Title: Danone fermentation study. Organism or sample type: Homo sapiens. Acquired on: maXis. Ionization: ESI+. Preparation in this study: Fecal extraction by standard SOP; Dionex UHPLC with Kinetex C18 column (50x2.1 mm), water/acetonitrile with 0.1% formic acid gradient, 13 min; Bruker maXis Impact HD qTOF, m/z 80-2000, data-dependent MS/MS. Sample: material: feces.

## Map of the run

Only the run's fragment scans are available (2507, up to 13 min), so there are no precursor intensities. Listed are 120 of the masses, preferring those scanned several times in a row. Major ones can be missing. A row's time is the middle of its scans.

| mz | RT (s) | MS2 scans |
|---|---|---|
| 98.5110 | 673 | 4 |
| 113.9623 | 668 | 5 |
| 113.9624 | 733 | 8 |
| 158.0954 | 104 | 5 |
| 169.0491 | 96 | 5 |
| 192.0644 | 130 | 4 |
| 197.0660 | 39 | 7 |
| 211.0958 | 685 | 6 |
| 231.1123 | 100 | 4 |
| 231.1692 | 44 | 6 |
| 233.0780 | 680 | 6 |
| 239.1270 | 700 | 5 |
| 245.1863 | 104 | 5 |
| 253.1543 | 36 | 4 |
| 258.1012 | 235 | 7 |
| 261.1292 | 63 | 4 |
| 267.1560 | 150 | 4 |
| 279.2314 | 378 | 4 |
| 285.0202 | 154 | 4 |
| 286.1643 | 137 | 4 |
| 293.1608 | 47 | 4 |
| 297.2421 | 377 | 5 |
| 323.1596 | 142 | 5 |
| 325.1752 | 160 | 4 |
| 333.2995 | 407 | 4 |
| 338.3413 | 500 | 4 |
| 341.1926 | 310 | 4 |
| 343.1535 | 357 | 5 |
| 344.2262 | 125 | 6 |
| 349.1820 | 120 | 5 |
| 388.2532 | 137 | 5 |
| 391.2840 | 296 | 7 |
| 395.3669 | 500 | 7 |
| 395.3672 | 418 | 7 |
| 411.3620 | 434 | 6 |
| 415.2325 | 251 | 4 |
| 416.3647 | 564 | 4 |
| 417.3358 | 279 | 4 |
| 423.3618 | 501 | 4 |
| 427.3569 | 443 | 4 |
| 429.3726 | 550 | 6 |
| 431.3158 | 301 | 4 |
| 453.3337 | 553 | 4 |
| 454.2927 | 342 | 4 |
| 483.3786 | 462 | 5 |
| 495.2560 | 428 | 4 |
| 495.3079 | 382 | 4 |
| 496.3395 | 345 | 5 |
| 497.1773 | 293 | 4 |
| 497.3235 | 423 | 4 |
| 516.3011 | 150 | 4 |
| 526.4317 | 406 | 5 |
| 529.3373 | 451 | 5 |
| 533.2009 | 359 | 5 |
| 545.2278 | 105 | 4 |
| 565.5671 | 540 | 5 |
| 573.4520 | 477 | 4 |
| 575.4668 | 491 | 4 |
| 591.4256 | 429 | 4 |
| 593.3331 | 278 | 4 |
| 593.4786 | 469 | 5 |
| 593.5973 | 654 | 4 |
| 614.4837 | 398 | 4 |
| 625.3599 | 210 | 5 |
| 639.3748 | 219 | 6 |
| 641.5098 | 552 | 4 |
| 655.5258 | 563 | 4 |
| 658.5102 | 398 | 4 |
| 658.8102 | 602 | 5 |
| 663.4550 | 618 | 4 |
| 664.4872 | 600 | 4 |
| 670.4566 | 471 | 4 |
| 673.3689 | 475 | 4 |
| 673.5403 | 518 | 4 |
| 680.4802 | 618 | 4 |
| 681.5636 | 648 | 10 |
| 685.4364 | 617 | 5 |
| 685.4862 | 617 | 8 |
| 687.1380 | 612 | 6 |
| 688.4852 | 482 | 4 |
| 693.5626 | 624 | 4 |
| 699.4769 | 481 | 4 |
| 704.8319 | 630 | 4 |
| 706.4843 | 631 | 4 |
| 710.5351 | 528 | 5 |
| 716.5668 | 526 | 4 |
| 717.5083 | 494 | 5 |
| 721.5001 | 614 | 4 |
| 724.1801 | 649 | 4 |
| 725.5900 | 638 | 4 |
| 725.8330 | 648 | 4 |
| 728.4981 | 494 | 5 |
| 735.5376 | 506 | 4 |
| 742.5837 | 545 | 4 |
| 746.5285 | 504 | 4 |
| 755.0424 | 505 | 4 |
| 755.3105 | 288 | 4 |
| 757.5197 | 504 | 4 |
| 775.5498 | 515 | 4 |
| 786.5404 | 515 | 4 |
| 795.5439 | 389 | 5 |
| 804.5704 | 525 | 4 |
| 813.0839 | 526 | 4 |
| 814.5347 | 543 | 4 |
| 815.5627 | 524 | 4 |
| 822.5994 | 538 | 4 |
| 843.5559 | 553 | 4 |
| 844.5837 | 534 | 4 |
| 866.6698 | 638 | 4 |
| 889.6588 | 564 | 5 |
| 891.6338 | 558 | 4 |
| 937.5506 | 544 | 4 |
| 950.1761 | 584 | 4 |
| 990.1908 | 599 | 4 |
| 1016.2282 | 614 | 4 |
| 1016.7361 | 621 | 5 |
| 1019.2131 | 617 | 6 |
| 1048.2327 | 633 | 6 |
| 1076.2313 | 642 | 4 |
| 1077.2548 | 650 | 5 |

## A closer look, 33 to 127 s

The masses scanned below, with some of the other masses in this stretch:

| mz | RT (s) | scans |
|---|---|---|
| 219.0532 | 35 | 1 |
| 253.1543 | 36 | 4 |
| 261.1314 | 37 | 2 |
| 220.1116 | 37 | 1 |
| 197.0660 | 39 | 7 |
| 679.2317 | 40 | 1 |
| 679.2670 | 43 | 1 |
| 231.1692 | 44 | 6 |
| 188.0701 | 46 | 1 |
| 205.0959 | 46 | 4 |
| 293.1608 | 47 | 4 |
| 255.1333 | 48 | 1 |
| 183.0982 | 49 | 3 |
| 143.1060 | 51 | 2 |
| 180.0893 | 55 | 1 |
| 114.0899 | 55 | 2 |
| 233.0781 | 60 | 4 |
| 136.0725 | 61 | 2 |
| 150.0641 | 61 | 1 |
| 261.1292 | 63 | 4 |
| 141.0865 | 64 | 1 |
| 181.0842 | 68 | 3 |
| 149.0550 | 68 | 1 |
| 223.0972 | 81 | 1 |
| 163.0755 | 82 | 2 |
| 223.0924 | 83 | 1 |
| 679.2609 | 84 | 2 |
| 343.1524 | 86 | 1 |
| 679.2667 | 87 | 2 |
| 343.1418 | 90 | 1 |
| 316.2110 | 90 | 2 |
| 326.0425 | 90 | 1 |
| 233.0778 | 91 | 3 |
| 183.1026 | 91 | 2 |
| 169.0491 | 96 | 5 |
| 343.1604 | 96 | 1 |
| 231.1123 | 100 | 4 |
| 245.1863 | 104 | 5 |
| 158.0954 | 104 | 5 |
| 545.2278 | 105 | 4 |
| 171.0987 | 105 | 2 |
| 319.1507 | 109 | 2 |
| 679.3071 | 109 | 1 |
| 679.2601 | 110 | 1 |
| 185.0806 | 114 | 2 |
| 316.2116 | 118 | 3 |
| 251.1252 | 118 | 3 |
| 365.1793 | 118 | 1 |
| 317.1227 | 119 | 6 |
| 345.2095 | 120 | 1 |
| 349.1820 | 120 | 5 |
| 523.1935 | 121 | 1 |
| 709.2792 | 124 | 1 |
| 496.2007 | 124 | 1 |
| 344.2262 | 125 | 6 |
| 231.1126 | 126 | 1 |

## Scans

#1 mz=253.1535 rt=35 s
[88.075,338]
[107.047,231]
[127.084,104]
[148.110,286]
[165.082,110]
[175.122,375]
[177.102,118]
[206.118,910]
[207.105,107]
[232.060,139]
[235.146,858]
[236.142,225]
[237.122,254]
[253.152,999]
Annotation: Tentative composition C13H21N2O3+. This scan alone may not settle the call.

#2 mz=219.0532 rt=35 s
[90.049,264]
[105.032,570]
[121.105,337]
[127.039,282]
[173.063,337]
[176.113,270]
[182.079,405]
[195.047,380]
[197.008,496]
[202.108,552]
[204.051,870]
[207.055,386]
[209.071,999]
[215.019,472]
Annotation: No annotation.

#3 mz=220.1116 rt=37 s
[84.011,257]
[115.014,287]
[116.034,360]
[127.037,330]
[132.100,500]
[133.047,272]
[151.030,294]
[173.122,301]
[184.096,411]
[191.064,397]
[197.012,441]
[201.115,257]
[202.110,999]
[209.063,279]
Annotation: No confident match or formula.

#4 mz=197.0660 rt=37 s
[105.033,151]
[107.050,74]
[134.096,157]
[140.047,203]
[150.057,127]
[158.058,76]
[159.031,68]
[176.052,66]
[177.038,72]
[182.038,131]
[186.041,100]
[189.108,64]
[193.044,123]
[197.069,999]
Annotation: No annotation.

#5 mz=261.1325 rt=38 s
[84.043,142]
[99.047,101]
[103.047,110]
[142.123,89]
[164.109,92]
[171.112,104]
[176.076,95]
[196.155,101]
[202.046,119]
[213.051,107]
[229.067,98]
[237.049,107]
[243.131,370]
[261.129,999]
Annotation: Fragments with one fitting formula: 142.123 C8H16NO+, 84.043 C4H6NO+.

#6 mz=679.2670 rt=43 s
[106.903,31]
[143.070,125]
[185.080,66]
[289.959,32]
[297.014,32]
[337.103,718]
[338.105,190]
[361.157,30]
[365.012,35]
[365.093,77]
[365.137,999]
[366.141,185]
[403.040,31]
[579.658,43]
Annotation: Fragments with one fitting formula: 143.070 C7H11O3+. Ranked ion formulas (unconfirmed): C27H43N4O16+ 0.22.

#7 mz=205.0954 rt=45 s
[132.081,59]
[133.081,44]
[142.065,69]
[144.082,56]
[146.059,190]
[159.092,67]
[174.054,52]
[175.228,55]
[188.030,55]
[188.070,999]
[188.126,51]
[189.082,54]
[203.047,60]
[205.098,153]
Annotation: Fragments with one fitting formula: 142.065 C10H8N+, 132.081 C9H10N+.

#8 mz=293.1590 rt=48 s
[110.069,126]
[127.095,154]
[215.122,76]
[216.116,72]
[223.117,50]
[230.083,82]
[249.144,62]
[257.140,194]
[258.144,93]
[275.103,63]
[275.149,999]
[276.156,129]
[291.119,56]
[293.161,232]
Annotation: Ranked ion formulas (unconfirmed): C14H21N4O3+ 0.34.

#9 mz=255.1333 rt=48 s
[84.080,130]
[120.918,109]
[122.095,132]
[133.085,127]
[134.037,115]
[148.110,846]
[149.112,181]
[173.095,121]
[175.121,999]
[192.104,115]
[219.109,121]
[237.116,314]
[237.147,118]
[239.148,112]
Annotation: Tentatively pyrraline, NC(CCCCn1c(C=O)ccc1CO)C(=O)O (C12H18N2O4, [M+H]+). Confidence 0.60.
Structure candidates for C12H18N2O4 [M+H]+, most likely first:
- pyrraline, NC(CCCCn1c(C=O)ccc1CO)C(=O)O: 0.60
- not listed: 0.40
Annotated peaks:
- 84.080: C5H10N+
- 122.095: C8H12N+
- 133.085: C6H13O3+
- 148.110: C10H14N+
- 175.121: C11H15N2+ loss of CH4O4

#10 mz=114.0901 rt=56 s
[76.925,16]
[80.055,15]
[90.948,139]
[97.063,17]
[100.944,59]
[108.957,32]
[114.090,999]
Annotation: Likely inorganic or metal-containing ion. This scan alone may not settle the call. Confidence 0.62.

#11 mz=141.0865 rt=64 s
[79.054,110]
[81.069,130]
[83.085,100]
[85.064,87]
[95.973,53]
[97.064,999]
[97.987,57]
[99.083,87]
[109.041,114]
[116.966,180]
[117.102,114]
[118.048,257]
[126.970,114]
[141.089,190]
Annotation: Not annotated.

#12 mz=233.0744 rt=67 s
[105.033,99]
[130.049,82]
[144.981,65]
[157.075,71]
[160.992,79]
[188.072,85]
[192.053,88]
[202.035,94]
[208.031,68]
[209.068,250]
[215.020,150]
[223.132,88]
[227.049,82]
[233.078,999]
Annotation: Fragments with one fitting formula: 157.075 C10H9N2+, 130.049 C5H8NO3+.

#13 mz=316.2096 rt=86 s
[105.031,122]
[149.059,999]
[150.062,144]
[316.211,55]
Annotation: Tentative composition C16H30NO5+. This scan alone may not settle the call. Confidence 0.60.
Annotated peaks:
- 149.059: C9H9O2+
- 316.211: C16H30NO5+ (precursor)

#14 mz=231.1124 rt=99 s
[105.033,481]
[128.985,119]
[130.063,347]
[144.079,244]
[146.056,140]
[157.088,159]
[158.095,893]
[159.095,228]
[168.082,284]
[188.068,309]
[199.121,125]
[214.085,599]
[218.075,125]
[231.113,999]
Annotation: Tentatively Tetrahydroharman-3-carboxylic acid, CC1NC(C(=O)O)Cc2c1[nH]c1ccccc21 or a related isomer (C13H14N2O2, [M+H]+).

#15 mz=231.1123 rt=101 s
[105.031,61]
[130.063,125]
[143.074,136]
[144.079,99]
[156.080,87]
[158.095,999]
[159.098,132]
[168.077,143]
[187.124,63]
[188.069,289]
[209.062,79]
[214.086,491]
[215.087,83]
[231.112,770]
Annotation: [M+H]+ of C13H14N2O2, probably Tetrahydroharman-3-carboxylic acid, CC1NC(C(=O)O)Cc2c1[nH]c1ccccc21. Confidence 0.72. Likely class: Harmala alkaloids.
Structure candidates for C13H14N2O2 [M+H]+, most likely first:
- Tetrahydroharman-3-carboxylic acid, CC1NC(C(=O)O)Cc2c1[nH]c1ccccc21: 0.72
- not listed: 0.28
Annotated peaks:
- 130.063: C9H8N+ indolylmethyl (quinolinium)
- 144.079: C10H10N+ loss of C3H5NO2
- 156.080: C11H10N+ loss of C2H5NO2
- 158.095: C11H12N+ loss of C2H3NO2
- 188.069: C11H10NO2+ loss of C2H5N
- 214.086: C13H12NO2+ loss of NH3
- 231.112: C13H15N2O2+ (precursor)

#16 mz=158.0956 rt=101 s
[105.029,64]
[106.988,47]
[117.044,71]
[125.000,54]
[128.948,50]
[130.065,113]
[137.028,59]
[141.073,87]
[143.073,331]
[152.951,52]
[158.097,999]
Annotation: Tentative composition C11H12N+. May be an in-source fragment.

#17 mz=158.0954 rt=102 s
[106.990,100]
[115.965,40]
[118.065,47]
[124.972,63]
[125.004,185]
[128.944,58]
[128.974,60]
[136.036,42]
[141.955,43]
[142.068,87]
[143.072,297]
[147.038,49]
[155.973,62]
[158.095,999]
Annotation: Tentative composition C11H12N+. This scan alone may not settle the call.

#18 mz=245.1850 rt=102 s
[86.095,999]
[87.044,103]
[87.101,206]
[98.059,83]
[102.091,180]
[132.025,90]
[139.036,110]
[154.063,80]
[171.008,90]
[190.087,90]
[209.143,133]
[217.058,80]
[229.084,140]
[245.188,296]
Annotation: Tentatively Leucylleucine, CC(C)CC(N)C(=O)NC(CC(C)C)C(=O)O or a related isomer (C12H24N2O3, [M+H]+). This scan alone may not settle the call. Confidence 0.52.
Structure candidates for C12H24N2O3 [M+H]+, most likely first:
- Leucylleucine, CC(C)CC(N)C(=O)NC(CC(C)C)C(=O)O: 0.24
- H-Leu-Ile-OH, CCC(C)C(NC(=O)C(N)CC(C)C)C(=O)O: 0.08
- 2-(2-aminohexanoylamino)-4-methylpentanoic acid, CCCCC(N)C(=O)NC(CC(C)C)C(=O)O: 0.06
- H-Ile-Leu-OH, CCC(C)C(N)C(=O)NC(CC(C)C)C(=O)O: 0.06
- not listed: 0.56
Annotated peaks:
- 86.095: C5H12N+
- 87.044: C4H7O2+
- 98.059: C5H8NO+
- 102.091: C5H12NO+

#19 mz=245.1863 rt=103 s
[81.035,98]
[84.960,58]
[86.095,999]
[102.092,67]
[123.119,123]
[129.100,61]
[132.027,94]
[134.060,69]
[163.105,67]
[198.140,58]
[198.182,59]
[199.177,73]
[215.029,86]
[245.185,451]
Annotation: C12H25N2O3+; most likely C12H24N2O3 as [M+H]+. No structure assigned. Confidence 0.86. Likely class: Carboxylic acids and derivatives.
Structure candidates for C12H24N2O3 [M+H]+, most likely first:
- Leucylleucine, CC(C)CC(N)C(=O)NC(CC(C)C)C(=O)O: 0.10
- H-Leu-Ile-OH, CCC(C)C(NC(=O)C(N)CC(C)C)C(=O)O: 0.06
- not listed: 0.84
Annotated peaks:
- 86.095: C5H12N+
- 134.060: C8H8NO+
- 245.185: C12H25N2O3+ (precursor)

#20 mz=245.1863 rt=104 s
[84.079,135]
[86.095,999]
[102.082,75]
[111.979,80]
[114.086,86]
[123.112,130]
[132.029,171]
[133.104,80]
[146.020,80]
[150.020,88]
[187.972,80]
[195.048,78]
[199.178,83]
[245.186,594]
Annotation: Tentative composition C12H25N2O3+. Confidence 0.86. Likely class: Carboxylic acids and derivatives.
Structure candidates for C12H24N2O3 [M+H]+, most likely first:
- Leucylleucine, CC(C)CC(N)C(=O)NC(CC(C)C)C(=O)O: 0.10
- H-Leu-Ile-OH, CCC(C)C(NC(=O)C(N)CC(C)C)C(=O)O: 0.05
- not listed: 0.85
Annotated peaks:
- 86.095: C5H12N+
- 245.186: C12H25N2O3+ (precursor)

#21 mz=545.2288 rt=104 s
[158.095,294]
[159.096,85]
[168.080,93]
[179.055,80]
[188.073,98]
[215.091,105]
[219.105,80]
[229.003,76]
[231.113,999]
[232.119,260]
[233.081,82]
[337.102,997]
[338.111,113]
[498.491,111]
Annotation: Fragments with one fitting formula: 158.095 C11H12N+.

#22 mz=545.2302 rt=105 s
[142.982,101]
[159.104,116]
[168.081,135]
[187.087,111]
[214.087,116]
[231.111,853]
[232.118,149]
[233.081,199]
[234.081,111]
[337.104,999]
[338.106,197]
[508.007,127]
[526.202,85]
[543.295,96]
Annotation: Tentative composition C31H34ClN4O3+. Confidence 0.52.
Annotated peaks:
- 168.081: C12H10N+
- 187.087: C10H16ClO+
- 231.111: C13H15N2O2+
- 233.081: C14H9N4+
- 337.104: C15H18ClN4O3+

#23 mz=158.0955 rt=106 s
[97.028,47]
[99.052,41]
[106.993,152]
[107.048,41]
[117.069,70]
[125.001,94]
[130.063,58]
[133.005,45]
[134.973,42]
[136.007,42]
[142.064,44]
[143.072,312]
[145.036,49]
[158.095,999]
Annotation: The ion is C11H12N+. This scan alone may not settle the call.

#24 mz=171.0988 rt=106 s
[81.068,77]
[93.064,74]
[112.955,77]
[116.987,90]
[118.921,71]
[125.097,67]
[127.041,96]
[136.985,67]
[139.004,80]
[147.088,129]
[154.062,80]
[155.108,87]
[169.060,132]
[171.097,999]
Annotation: Tentative composition C7H16NaO3+. This scan alone may not settle the call.

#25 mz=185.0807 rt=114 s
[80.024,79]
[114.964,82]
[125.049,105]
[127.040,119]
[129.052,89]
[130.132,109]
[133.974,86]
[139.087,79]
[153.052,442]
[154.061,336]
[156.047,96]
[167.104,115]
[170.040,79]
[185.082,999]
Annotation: Unknown.

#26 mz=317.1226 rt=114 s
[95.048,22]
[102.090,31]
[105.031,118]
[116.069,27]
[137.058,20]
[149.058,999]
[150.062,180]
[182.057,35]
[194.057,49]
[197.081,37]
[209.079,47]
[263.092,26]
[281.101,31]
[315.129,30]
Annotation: C14H21O8+; most likely C14H20O8 as [M+H]+. No structure assigned. Confidence 0.82.
Annotated peaks:
- 149.058: C9H9O2+
- 209.079: C11H13O4+

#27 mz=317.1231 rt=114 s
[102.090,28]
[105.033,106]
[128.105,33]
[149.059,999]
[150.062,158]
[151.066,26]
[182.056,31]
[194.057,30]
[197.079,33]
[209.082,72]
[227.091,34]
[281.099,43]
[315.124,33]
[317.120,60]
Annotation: C14H21O8+; most likely C14H20O8 as [M+H]+. No structure assigned. Confidence 0.81.
Annotated peaks:
- 105.033: C7H5O+
- 149.059: C9H9O2+
- 281.099: C14H17O6+ loss of 2 H2O
- 317.120: C14H21O8+ (precursor)

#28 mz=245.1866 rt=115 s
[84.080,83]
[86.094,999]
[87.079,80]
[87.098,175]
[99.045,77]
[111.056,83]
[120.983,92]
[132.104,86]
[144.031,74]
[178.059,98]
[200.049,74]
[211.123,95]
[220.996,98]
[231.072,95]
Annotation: Tentative composition C12H25N2O3+. Some main peaks are unassigned, so the spectrum may be mixed.

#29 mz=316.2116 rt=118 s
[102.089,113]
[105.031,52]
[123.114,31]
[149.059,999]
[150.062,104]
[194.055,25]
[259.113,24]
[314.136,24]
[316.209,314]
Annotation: Tentative composition C16H30NO5+. This scan alone may not settle the call. Confidence 0.87.
Annotated peaks:
- 149.059: C9H9O2+
- 316.209: C16H30NO5+ (precursor)

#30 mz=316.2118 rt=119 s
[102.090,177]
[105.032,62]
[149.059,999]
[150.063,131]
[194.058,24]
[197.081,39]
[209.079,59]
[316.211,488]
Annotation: Tentative composition C16H30NO5+. This scan alone may not settle the call. Confidence 0.87.
Annotated peaks:
- 105.032: C7H5O+
- 149.059: C9H9O2+
- 316.211: C16H30NO5+ (precursor)

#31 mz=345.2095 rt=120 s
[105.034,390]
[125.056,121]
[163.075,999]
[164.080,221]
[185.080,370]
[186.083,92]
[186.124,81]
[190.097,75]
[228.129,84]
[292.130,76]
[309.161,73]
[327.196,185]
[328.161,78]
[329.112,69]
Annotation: Losses from the precursor: H2O to 327.196.

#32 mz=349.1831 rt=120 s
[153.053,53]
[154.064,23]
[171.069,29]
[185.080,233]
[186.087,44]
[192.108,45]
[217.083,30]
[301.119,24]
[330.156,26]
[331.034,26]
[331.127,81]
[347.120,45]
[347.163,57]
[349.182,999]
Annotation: Tentative composition C14H30NaO8+. This ion alone may not settle the call.

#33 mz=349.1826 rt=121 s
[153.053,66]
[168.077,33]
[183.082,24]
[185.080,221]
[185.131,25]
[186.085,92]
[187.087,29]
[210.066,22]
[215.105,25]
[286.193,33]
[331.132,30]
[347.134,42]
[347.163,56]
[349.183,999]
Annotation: Tentatively heptaethylene glycol, OCCOCCOCCOCCOCCOCCOCCO or a related isomer (C14H30O8, [M+Na]+). This ion alone may not settle the call. Confidence 0.56.
Annotated peaks:
- 153.053: C8H9O3+
- 168.077: C9H12O3+•
- 185.080: C9H13O4+
- 185.131: C14H17+
- 349.183: C14H30NaO8+ (precursor)

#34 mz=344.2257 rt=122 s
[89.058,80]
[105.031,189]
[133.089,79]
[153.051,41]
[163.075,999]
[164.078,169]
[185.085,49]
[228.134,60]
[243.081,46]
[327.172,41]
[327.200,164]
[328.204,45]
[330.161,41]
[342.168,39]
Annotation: Appears at about the same time as scan 33, and the two masses fit one molecule, C14H30O8, as [M+Na]+ there and [M+NH4]+ here. [M+NH4]+ of C14H30O8; probably heptaethylene glycol, OCCOCCOCCOCCOCCOCCOCCO or a near isomer. This scan alone may not settle the call. Confidence 0.76.
Structure candidates for C14H30O8 [M+NH4]+, most likely first:
- heptaethylene glycol, OCCOCCOCCOCCOCCOCCOCCO: 0.40
- not listed: 0.60
Annotated peaks:
- 163.075: C10H11O2+
- 327.200: C14H31O8+ loss of NH3

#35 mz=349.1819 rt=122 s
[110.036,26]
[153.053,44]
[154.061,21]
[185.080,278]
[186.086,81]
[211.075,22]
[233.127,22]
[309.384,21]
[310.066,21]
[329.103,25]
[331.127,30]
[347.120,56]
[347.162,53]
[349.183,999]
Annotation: Appears at about the same time as scan 34, and the two masses fit one molecule, C14H30O8, as [M+NH4]+ there and [M+Na]+ here. [M+Na]+ of C14H30O8; probably heptaethylene glycol, OCCOCCOCCOCCOCCOCCOCCO or a near isomer. This ion alone may not settle the call. Confidence 0.76.
Annotated peaks:
- 153.053: C8H9O3+
- 185.080: C9H13O4+
- 349.183: C14H30NaO8+ (precursor)

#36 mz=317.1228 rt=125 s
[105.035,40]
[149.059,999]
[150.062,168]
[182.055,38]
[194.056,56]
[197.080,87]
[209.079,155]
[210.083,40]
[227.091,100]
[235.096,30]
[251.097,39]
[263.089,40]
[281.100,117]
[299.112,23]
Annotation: C14H21O8+; most likely C14H20O8 as [M+H]+. No structure assigned. Confidence 0.82.
Annotated peaks:
- 149.059: C9H9O2+
- 197.080: C10H13O4+
- 209.079: C11H13O4+
- 227.091: C11H15O5+ loss of C3H6O3
- 281.100: C14H17O6+ loss of 2 H2O

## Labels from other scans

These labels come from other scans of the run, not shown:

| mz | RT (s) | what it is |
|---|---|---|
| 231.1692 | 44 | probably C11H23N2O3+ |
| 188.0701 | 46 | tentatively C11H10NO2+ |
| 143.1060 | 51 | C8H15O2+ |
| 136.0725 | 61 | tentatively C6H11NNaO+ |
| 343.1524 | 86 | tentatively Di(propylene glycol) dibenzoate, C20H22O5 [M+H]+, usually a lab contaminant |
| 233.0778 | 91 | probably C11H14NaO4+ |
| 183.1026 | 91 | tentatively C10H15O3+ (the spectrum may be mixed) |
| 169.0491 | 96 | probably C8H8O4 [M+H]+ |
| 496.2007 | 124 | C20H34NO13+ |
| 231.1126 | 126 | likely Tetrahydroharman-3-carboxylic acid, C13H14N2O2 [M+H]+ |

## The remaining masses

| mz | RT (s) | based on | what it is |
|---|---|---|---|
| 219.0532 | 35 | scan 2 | no label |
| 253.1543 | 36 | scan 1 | tentatively C13H21N2O3+ |
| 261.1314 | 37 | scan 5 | no label |
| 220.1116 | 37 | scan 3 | no label |
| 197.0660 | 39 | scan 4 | no label |
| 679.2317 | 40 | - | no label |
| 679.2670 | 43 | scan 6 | no label |
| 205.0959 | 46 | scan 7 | no label |
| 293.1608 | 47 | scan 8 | no label |
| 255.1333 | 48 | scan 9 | tentatively pyrraline, C12H18N2O4 [M+H]+ |
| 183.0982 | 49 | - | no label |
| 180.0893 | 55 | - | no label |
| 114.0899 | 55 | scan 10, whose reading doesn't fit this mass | no label |
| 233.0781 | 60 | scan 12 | no label |
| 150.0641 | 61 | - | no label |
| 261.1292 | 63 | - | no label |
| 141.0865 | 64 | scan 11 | no label |
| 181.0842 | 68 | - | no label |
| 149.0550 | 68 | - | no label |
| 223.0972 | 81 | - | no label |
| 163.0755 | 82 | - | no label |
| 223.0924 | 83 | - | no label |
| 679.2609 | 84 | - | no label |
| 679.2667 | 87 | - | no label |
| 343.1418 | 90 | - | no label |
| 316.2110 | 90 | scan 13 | tentatively C16H30NO5+ |
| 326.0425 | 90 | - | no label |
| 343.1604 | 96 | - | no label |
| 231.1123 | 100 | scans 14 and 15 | likely Tetrahydroharman-3-carboxylic acid, C13H14N2O2 [M+H]+ |
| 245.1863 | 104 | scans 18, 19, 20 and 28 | tentatively Leucylleucine or an isomer, C12H24N2O3 [M+H]+ |
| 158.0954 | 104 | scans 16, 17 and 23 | tentatively C11H12N+ |
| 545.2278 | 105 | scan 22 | tentatively C31H34ClN4O3+ |
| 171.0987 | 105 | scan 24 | tentatively C7H16NaO3+ |
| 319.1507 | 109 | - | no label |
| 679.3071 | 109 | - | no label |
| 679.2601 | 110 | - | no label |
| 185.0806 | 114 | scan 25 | no label |
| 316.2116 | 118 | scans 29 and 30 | tentatively C16H30NO5+ |
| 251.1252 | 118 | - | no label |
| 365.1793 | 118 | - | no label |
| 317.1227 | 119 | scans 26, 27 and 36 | probably C14H20O8 [M+H]+ |
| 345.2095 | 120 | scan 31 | no label |
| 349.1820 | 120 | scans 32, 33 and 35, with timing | probably [M+Na]+ of the molecule that gives 344.2262 (likely heptaethylene glycol or an isomer), usually a lab contaminant |
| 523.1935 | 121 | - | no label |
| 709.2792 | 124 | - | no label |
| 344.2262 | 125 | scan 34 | likely heptaethylene glycol or an isomer, C14H30O8 [M+NH4]+, usually a lab contaminant |

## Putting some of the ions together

- At 125 s, 2 masses probably come from one molecule, likely heptaethylene glycol or an isomer (C14H30O8), usually a lab contaminant: 344.2262 [M+NH4]+ and 349.1820 [M+Na]+.